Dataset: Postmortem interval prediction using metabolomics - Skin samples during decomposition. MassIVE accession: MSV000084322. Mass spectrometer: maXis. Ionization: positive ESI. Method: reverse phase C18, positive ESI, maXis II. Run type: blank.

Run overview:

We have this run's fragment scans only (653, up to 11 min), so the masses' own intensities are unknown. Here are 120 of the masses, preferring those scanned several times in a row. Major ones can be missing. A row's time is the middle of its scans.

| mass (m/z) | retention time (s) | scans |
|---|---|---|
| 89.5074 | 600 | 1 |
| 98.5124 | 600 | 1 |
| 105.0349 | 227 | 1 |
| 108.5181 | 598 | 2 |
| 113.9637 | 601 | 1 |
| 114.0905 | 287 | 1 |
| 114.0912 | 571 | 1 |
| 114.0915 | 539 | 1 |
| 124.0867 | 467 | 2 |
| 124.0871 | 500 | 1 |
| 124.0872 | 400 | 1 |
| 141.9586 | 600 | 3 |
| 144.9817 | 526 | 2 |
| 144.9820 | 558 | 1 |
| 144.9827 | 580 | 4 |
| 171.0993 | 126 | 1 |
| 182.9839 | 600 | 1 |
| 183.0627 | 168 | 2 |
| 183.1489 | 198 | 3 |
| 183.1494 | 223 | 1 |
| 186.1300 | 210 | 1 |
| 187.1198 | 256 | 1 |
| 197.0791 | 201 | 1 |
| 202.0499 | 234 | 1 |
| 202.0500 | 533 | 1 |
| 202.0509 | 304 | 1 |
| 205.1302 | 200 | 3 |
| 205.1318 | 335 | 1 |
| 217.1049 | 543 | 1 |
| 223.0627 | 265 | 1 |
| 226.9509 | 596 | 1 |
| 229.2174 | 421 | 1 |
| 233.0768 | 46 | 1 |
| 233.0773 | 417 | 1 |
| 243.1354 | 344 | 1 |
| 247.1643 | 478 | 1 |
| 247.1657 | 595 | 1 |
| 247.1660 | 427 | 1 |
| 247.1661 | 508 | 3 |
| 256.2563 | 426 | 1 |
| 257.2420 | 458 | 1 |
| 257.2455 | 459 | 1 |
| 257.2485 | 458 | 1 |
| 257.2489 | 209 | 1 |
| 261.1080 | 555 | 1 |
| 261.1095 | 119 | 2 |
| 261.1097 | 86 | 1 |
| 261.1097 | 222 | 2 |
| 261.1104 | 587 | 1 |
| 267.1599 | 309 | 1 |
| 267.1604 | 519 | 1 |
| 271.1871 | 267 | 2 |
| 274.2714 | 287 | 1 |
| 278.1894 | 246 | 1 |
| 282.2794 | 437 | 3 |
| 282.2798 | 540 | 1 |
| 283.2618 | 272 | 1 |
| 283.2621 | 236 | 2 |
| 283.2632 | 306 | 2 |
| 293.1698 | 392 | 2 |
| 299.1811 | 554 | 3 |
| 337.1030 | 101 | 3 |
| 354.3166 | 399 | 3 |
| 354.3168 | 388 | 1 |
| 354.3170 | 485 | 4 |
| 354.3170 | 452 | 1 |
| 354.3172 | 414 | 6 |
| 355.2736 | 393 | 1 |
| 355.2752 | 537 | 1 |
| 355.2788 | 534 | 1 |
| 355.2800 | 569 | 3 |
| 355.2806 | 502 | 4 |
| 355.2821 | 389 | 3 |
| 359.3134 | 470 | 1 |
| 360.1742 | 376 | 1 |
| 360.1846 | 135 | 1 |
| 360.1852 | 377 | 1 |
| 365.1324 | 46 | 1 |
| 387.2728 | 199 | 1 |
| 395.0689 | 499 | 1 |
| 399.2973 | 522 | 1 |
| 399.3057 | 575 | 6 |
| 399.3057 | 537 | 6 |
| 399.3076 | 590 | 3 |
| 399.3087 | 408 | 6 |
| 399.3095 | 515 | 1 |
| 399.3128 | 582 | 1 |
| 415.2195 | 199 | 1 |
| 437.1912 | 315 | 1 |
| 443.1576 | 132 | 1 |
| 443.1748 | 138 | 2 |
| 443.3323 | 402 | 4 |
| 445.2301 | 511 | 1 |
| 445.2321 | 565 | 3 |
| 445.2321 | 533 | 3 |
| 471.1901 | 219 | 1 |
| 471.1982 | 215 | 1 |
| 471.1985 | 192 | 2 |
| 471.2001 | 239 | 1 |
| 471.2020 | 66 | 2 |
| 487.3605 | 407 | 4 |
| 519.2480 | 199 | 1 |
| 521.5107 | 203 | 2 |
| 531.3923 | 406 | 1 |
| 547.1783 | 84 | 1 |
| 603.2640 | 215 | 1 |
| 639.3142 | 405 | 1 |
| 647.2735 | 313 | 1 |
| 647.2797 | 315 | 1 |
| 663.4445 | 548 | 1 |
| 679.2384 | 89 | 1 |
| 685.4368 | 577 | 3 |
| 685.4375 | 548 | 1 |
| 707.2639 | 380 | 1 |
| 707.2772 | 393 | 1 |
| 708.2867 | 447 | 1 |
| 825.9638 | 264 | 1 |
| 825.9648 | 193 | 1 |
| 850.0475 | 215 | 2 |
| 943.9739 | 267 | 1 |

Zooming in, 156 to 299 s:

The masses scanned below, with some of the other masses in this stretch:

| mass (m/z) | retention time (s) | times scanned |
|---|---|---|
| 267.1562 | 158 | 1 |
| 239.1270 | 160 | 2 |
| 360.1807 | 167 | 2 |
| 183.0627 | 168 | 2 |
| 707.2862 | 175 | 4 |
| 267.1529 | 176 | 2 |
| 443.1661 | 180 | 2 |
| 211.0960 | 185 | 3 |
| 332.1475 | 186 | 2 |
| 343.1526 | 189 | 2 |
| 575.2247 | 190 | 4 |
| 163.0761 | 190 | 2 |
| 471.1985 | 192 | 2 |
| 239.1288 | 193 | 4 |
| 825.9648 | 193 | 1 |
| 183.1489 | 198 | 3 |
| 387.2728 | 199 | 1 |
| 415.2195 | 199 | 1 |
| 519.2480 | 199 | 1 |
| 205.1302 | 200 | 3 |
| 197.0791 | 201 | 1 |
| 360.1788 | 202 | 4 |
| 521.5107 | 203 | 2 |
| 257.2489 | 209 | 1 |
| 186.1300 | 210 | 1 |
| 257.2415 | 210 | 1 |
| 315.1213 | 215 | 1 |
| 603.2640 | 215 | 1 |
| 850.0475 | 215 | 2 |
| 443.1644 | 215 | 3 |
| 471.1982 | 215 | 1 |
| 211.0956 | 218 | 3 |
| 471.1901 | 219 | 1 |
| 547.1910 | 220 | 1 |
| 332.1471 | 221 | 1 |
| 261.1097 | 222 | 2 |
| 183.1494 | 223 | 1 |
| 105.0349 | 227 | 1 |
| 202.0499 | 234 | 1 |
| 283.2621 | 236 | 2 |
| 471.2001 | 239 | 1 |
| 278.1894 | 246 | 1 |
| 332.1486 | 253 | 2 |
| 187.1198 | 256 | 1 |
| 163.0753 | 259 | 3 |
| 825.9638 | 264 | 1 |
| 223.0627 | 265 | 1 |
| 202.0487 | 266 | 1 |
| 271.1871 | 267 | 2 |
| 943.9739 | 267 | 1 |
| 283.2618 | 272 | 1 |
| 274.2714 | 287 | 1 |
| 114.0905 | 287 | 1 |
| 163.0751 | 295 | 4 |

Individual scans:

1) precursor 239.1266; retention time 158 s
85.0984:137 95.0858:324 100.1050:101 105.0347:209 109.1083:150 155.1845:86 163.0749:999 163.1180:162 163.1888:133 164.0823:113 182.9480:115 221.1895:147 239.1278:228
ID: Likely formula C13H18O4 ([M+H]+, ion C13H19O4+). Confidence 0.93. Likely class: Benzene and substituted derivatives. This scan alone may not settle the call.
Peak formulas, by exact mass: 239.1278 C13H19O4+ (precursor); 163.0749 C10H11O2+ loss of C3H8O2; 105.0347 C7H5O+; 95.0858 C7H11+

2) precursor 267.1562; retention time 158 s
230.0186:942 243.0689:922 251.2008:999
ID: Ion formula probably C15H23O4+. This scan alone may not settle the call.

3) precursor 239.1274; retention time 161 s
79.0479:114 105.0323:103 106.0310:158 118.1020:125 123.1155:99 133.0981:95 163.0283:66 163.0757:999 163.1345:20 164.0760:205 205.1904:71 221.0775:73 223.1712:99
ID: Likely formula C13H18O4 ([M+H]+, ion C13H19O4+). This scan alone may not settle the call. Confidence 0.93.
Peak formulas, by exact mass: 163.0757 C10H11O2+ loss of C3H8O2; 123.1155 C9H15+; 105.0323 C7H5O+
Ranked candidates for C13H18O4 [M+H]+: 1-(2-hydroxypropoxy)propan-2-yl benzoate, CC(O)COCC(C)OC(=O)c1ccccc1, p=0.17; 1-(1-hydroxypropan-2-yloxy)propan-2-yl benzoate, CC(CO)OCC(C)OC(=O)c1ccccc1, p=0.08; 2-(2-hydroxypropoxy)propyl benzoate, CC(O)COC(C)COC(=O)c1ccccc1, p=0.08; 3-(3-hydroxypropoxy)propyl benzoate, O=C(OCCCOCCCO)c1ccccc1, p=0.05; 2-(1-hydroxypropan-2-yloxy)propyl benzoate, CC(CO)OC(C)COC(=O)c1ccccc1, p=0.04; something else, p=0.58

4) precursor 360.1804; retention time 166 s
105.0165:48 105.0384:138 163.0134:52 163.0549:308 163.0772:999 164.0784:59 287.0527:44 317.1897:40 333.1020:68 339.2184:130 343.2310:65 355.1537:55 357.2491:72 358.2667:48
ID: Ion formula probably C20H26NO5+. This scan alone may not settle the call. Confidence 0.77.
Peak formulas, by exact mass: 163.0772 C10H11O2+; 163.0549 C13H7+; 105.0165 C3H5O4+

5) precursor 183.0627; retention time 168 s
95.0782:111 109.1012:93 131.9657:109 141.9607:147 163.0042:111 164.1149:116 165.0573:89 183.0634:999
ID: Ion formula probably C9H11O4+. This scan alone may not settle the call.

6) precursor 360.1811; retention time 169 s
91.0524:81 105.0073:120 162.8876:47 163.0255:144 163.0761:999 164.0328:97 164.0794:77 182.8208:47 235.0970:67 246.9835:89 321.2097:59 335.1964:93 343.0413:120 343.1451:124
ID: Tentatively Di(propylene glycol) dibenzoate, CC(COCC(C)OC(=O)c1ccccc1)OC(=O)c1ccccc1 or a related isomer (C20H22O5, [M+NH4]+). This scan alone may not settle the call. Confidence 0.60.
Peak formulas, by exact mass: 235.0970 C13H15O4+; 164.0328 C8H6NO3+; 163.0761 C10H11O2+
Ranked candidates for C20H22O5 [M+NH4]+: Di(propylene glycol) dibenzoate, CC(COCC(C)OC(=O)c1ccccc1)OC(=O)c1ccccc1, p=0.26; 2-(2-benzoyloxypropoxy)propyl benzoate, CC(COC(=O)c1ccccc1)OCC(C)OC(=O)c1ccccc1, p=0.09; 2-(1-benzoyloxypropan-2-yloxy)propyl benzoate, CC(COC(=O)c1ccccc1)OC(C)COC(=O)c1ccccc1, p=0.08; 3-(3-benzoyloxypropoxy)propyl benzoate, O=C(OCCCOCCCOC(=O)c1ccccc1)c1ccccc1, p=0.06; something else, p=0.51

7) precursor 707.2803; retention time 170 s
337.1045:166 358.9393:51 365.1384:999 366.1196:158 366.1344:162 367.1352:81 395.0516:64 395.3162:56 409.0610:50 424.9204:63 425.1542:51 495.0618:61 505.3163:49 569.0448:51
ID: Tentatively Di(propylene glycol) dibenzoate, CC(COCC(C)OC(=O)c1ccccc1)OC(=O)c1ccccc1 (C20H22O5, [2M+Na]+). Confidence 0.56. Likely class: Benzene and substituted derivatives. Another ion of the same compound would help confirm this.

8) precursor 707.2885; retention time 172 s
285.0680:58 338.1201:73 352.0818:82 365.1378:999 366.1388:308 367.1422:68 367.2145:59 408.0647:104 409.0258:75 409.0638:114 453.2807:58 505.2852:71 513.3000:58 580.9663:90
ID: Ion formula probably C40H44NaO10+. Another ion of the same compound would help confirm this. Confidence 0.52.
Peak formulas, by exact mass: 367.2145 C20H31O6+

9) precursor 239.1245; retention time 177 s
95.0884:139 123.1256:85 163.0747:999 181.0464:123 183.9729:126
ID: Ion formula probably C11H20NaO4+.

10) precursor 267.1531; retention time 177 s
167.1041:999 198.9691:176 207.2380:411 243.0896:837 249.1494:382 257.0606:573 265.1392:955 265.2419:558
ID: Ion formula probably C13H24NaO4+. This scan alone may not settle the call.

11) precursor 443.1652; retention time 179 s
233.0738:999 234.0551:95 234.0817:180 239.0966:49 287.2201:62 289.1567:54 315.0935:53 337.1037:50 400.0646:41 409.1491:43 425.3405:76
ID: Ion formula C22H28NaO8+; adduct and structure open. This scan alone may not settle the call. Much of the strong signal is not assigned to this ion.

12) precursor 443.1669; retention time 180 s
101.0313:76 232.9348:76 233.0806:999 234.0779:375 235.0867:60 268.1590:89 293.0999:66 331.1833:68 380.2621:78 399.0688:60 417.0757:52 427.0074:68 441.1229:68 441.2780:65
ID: Ion formula C22H28NaO8+; adduct and structure open. This scan alone may not settle the call. Confidence 0.95.

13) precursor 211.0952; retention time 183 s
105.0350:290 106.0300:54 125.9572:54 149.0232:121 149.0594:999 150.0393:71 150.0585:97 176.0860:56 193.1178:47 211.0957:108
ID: [M+H]+ of C11H14O4, probably 2-(2-Hydroxyethoxy)ethyl benzoate, O=C(OCCOCCO)c1ccccc1. Confidence 0.74.
Peak formulas, by exact mass: 211.0957 C11H15O4+ (precursor); 149.0594 C9H9O2+ (*CCOC(=O)c1ccccc1); 149.0232 C8H5O3+; 105.0350 C7H5O+ benzoyl
Ranked candidates for C11H14O4 [M+H]+: 2-(2-Hydroxyethoxy)ethyl benzoate, O=C(OCCOCCO)c1ccccc1, p=0.74; something else, p=0.26

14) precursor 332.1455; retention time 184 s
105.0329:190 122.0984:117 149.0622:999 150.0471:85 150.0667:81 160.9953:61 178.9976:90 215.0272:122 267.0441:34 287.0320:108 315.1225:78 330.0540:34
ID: Ion formula C18H22NO5+; adduct and structure open. Much of the strong signal is not assigned to this ion.

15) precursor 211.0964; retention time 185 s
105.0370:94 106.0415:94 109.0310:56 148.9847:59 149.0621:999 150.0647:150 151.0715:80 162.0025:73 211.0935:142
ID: Ion formula C11H15O4+; adduct and structure open. This scan alone may not settle the call. Much of the strong signal is not assigned to this ion.

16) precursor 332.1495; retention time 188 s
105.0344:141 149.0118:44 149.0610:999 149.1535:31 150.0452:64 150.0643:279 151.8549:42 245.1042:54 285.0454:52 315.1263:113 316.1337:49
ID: Diethylene glycol dibenzoate, O=C(OCCOCCOC(=O)c1ccccc1)c1ccccc1; C18H18O5, [M+NH4]+. No standard was run. Confidence 0.95.
Peak formulas, by exact mass: 315.1263 C18H19O5+ loss of NH3; 149.0610 C9H9O2+ (*CCOC(=O)c1ccccc1); 105.0344 C7H5O+ benzoyl
Ranked candidates for C18H18O5 [M+NH4]+: Diethylene glycol dibenzoate, O=C(OCCOCCOC(=O)c1ccccc1)c1ccccc1, p=0.95; something else, p=0.05

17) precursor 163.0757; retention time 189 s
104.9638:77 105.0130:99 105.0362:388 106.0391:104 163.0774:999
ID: Ion formula C10H11O2+; adduct and structure open. This scan alone may not settle the call.

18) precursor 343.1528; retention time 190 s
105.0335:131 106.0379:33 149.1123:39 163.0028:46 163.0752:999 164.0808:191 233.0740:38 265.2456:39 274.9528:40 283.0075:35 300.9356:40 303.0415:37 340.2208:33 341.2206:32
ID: Tentatively Di(propylene glycol) dibenzoate, CC(COCC(C)OC(=O)c1ccccc1)OC(=O)c1ccccc1 or a related isomer (C20H22O5, [M+H]+). This scan alone may not settle the call. Confidence 0.69.
Peak formulas, by exact mass: 163.0752 C10H11O2+; 105.0335 C7H5O+
Ranked candidates for C20H22O5 [M+H]+: Di(propylene glycol) dibenzoate, CC(COCC(C)OC(=O)c1ccccc1)OC(=O)c1ccccc1, p=0.48; 2-(2-benzoyloxypropoxy)propyl benzoate, CC(COC(=O)c1ccccc1)OCC(C)OC(=O)c1ccccc1, p=0.04; 3-(2-benzoyloxypropoxy)propyl benzoate, CC(COCCCOC(=O)c1ccccc1)OC(=O)c1ccccc1, p=0.03; something else, p=0.45

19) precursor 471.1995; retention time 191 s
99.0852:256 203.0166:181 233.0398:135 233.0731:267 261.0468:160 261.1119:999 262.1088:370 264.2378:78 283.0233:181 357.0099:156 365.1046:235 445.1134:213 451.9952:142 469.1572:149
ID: Ion formula probably C24H32NaO8+. This scan alone may not settle the call. Much of the strong signal is not assigned to this ion.

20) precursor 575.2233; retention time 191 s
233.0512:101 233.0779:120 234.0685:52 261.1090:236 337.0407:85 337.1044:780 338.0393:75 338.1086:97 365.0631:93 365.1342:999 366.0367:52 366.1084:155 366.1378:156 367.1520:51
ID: Likely formula C31H36O9 ([M+Na]+, ion C31H36NaO9+). Confidence 0.75.
Peak formulas, by exact mass: 365.1342 C20H22NaO5+; 261.1090 C13H18NaO4+; 233.0779 C11H14NaO4+

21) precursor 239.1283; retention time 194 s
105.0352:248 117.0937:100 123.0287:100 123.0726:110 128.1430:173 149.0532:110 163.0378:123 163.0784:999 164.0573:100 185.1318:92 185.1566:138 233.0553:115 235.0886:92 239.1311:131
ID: Ion formula C13H19O4+; adduct and structure open. This scan alone may not settle the call. Much of the strong signal is not assigned to this ion.

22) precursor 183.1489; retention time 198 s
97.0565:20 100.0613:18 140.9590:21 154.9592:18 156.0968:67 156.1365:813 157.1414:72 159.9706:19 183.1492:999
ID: Ion formula C10H19N2O+; adduct and structure open. This scan alone may not settle the call.

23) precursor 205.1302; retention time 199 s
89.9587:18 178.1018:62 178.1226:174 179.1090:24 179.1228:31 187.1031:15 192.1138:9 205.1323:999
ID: Ion formula C10H18N2NaO+; adduct and structure open. Another ion of the same compound would help confirm this.

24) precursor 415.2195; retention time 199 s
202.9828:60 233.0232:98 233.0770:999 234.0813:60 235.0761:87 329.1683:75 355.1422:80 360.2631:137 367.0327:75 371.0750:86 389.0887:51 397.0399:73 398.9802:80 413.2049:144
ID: Formula: undetermined. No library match.

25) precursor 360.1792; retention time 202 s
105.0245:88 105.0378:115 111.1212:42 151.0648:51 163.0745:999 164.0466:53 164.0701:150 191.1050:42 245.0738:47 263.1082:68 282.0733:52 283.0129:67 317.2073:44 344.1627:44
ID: Likely Di(propylene glycol) dibenzoate, CC(COCC(C)OC(=O)c1ccccc1)OC(=O)c1ccccc1 or a close isomer (C20H22O5, [M+NH4]+). This scan alone may not settle the call. Confidence 0.79.
Peak formulas, by exact mass: 263.1082 C18H15O2+; 191.1050 C12H15O2+; 164.0701 C9H10NO2+; 163.0745 C10H11O2+
Ranked candidates for C20H22O5 [M+NH4]+: Di(propylene glycol) dibenzoate, CC(COCC(C)OC(=O)c1ccccc1)OC(=O)c1ccccc1, p=0.46; 2-(2-benzoyloxypropoxy)propyl benzoate, CC(COC(=O)c1ccccc1)OCC(C)OC(=O)c1ccccc1, p=0.19; 2-(1-benzoyloxypropan-2-yloxy)propyl benzoate, CC(COC(=O)c1ccccc1)OC(C)COC(=O)c1ccccc1, p=0.09; 3-(3-benzoyloxypropoxy)propyl benzoate, O=C(OCCCOCCCOC(=O)c1ccccc1)c1ccccc1, p=0.08; something else, p=0.18

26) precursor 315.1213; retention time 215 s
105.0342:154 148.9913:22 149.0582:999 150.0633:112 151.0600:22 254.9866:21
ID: [M+H]+ of C18H18O5, probably Diethylene glycol dibenzoate, O=C(OCCOCCOC(=O)c1ccccc1)c1ccccc1. Confidence 0.84.
Peak formulas, by exact mass: 149.0582 C9H9O2+ (*CCOC(=O)c1ccccc1); 105.0342 C7H5O+ benzoyl
Ranked candidates for C18H18O5 [M+H]+: Diethylene glycol dibenzoate, O=C(OCCOCCOC(=O)c1ccccc1)c1ccccc1, p=0.84; something else, p=0.16

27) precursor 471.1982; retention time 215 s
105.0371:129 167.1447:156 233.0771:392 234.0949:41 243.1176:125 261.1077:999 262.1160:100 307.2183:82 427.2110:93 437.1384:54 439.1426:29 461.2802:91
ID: Likely formula C24H32O8 ([M+Na]+, ion C24H32NaO8+). Confidence 0.78.
Peak formulas, by exact mass: 427.2110 C23H32NaO6+ loss of CO2; 261.1077 C13H18NaO4+; 243.1176 C19H15+; 233.0771 C11H14NaO4+; 167.1447 C11H19O+

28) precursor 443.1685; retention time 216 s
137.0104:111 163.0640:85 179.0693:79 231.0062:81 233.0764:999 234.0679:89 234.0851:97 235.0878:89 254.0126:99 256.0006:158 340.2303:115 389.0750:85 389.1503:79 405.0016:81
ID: Ion formula C22H28NaO8+; adduct and structure open. This scan alone may not settle the call. Confidence 0.90.
Peak formulas, by exact mass: 233.0764 C11H14NaO4+

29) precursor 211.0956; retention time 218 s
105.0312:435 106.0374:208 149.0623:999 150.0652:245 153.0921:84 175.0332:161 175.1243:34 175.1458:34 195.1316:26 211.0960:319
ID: Ion formula C11H15O4+; adduct and structure open. This scan alone may not settle the call. Much of the strong signal is not assigned to this ion.

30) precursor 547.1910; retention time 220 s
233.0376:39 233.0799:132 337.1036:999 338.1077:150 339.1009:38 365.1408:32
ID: Candidate ion formulas, none certain: C26H31N2O11+ 0.18. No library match.

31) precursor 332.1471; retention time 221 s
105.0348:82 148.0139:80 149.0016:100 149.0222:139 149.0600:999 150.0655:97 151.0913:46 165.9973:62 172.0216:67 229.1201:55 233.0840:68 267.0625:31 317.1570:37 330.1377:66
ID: [M+NH4]+ of C18H18O5, probably Diethylene glycol dibenzoate, O=C(OCCOCCOC(=O)c1ccccc1)c1ccccc1. Confidence 0.74.
Peak formulas, by exact mass: 229.1201 C15H17O2+; 149.0600 C9H9O2+ (*CCOC(=O)c1ccccc1); 149.0222 C8H5O3+; 105.0348 C7H5O+ benzoyl
Ranked candidates for C18H18O5 [M+NH4]+: Diethylene glycol dibenzoate, O=C(OCCOCCOC(=O)c1ccccc1)c1ccccc1, p=0.74; something else, p=0.26

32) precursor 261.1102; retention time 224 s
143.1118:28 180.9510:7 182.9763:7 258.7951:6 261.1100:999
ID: Ion formula probably C13H18NaO4+. Another ion of the same compound would help confirm this.

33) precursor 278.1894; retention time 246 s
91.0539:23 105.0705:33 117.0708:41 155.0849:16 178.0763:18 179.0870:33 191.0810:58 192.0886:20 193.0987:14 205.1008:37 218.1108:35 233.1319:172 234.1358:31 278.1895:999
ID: Ion formula C20H24N+; adduct and structure open. Confidence 1.00.
Peak formulas, by exact mass: 278.1895 C20H24N+ (precursor); 233.1319 C18H17+ loss of C2H7N; 205.1008 C16H13+ loss of C4H11N; 179.0870 C14H11+ loss of C6H13N; 155.0849 C12H11+; 117.0708 C9H9+; 105.0705 C8H9+; 91.0539 C7H7+

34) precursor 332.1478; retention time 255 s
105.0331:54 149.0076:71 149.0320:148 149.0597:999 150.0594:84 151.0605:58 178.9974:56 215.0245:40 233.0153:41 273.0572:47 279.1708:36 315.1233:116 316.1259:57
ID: Diethylene glycol dibenzoate, O=C(OCCOCCOC(=O)c1ccccc1)c1ccccc1; C18H18O5, [M+NH4]+. No standard was run. Confidence 0.93.
Peak formulas, by exact mass: 315.1233 C18H19O5+ loss of NH3; 151.0605 C5H11O5+; 149.0597 C9H9O2+ (*CCOC(=O)c1ccccc1); 105.0331 C7H5O+ benzoyl
Ranked candidates for C18H18O5 [M+NH4]+: Diethylene glycol dibenzoate, O=C(OCCOCCOC(=O)c1ccccc1)c1ccccc1, p=0.93; something else, p=0.07

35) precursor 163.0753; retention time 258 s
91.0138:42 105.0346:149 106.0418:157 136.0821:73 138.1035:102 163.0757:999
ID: Ion formula C10H11O2+; adduct and structure open. May be an in-source fragment. Confidence 0.92.
Peak formulas, by exact mass: 163.0757 C10H11O2+ (precursor); 105.0346 C7H5O+ loss of C3H6O

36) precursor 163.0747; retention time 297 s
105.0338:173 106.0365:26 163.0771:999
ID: Ion formula C10H11O2+; adduct and structure open. Confidence 1.00.
Peak formulas, by exact mass: 163.0771 C10H11O2+ (precursor); 105.0338 C7H5O+ loss of C3H6O
Ranked candidates for C10H10O2 [M+H]+: Benzoylacetone, CC(=O)CC(=O)c1ccccc1, p=0.29; Allyl benzoate, C=CCOC(=O)c1ccccc1, p=0.21; something else, p=0.50

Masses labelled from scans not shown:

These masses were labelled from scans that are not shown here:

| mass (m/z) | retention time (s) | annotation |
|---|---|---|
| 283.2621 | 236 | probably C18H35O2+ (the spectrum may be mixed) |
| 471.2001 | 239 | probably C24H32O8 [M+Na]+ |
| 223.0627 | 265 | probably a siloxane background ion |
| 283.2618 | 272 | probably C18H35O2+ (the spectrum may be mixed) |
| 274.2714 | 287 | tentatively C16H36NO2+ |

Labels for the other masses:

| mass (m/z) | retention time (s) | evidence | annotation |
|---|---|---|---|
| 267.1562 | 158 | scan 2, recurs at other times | tentatively C15H23O4+ (perhaps background, or a peak's tail) |
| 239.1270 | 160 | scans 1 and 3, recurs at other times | probably C13H18O4 [M+H]+ (perhaps background, or a peak's tail) |
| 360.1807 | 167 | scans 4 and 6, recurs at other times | tentatively Di(propylene glycol) dibenzoate or an isomer, C20H22O5 [M+NH4]+, usually a lab contaminant (perhaps background, or a peak's tail) |
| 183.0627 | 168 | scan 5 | tentatively C9H11O4+ |
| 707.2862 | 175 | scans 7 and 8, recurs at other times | tentatively Di(propylene glycol) dibenzoate, C20H22O5 [2M+Na]+, usually a lab contaminant (perhaps background, or a peak's tail) |
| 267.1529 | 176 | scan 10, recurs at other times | tentatively C13H24NaO4+ (perhaps background, or a peak's tail) |
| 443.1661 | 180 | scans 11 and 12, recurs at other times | probably C22H28NaO8+ (the spectrum may be mixed) (perhaps background, or a peak's tail) |
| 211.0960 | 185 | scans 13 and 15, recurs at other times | likely 2-(2-Hydroxyethoxy)ethyl benzoate, C11H14O4 [M+H]+, usually a lab contaminant (perhaps background, or a peak's tail) |
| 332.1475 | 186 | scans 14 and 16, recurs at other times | Diethylene glycol dibenzoate, C18H18O5 [M+NH4]+, usually a lab contaminant (perhaps background, or a peak's tail) |
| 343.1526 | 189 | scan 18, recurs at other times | tentatively Di(propylene glycol) dibenzoate or an isomer, C20H22O5 [M+H]+, usually a lab contaminant (perhaps background, or a peak's tail) |
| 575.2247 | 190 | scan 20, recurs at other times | probably C31H36O9 [M+Na]+ (perhaps background, or a peak's tail) |
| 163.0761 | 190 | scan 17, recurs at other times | probably C10H11O2+ (perhaps background, or a peak's tail) |
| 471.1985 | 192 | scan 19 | tentatively C24H32NaO8+ (the spectrum may be mixed) |
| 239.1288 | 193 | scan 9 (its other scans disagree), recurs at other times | tentatively C11H20NaO4+ (perhaps background, or a peak's tail) |
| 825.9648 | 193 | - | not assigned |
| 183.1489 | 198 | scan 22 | probably C10H19N2O+ |
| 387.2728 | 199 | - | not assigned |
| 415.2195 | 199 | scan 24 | not assigned |
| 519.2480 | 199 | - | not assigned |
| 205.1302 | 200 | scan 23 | probably C10H18N2NaO+ |
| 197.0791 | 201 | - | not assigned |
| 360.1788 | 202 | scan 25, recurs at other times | likely Di(propylene glycol) dibenzoate or an isomer, C20H22O5 [M+NH4]+, usually a lab contaminant (perhaps background, or a peak's tail) |
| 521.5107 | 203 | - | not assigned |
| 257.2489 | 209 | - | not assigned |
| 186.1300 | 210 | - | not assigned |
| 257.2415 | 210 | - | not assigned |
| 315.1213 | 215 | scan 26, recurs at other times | likely Diethylene glycol dibenzoate, C18H18O5 [M+H]+, usually a lab contaminant (perhaps background, or a peak's tail) |
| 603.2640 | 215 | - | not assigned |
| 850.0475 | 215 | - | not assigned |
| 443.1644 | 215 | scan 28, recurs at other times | probably C22H28NaO8+ (perhaps background, or a peak's tail) |
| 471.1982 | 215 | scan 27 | probably C24H32O8 [M+Na]+ |
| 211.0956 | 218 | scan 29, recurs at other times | probably C11H15O4+ (the spectrum may be mixed) (perhaps background, or a peak's tail) |
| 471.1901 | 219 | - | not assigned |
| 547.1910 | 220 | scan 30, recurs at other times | not assigned (perhaps background, or a peak's tail) |
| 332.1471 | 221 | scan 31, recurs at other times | likely Diethylene glycol dibenzoate, C18H18O5 [M+NH4]+, usually a lab contaminant (perhaps background, or a peak's tail) |
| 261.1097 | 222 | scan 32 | tentatively C13H18NaO4+ |
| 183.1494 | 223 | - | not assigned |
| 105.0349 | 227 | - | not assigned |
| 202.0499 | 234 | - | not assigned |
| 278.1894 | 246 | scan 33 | C20H24N+ |
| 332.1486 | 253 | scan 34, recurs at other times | Diethylene glycol dibenzoate, C18H18O5 [M+NH4]+, usually a lab contaminant (perhaps background, or a peak's tail) |
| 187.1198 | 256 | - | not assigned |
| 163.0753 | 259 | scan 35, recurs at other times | C10H11O2+ (perhaps background, or a peak's tail) |
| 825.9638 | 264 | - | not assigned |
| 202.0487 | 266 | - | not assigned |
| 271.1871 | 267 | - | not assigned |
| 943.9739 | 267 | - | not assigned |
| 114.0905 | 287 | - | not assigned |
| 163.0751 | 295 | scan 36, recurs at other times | C10H11O2+ (perhaps background, or a peak's tail) |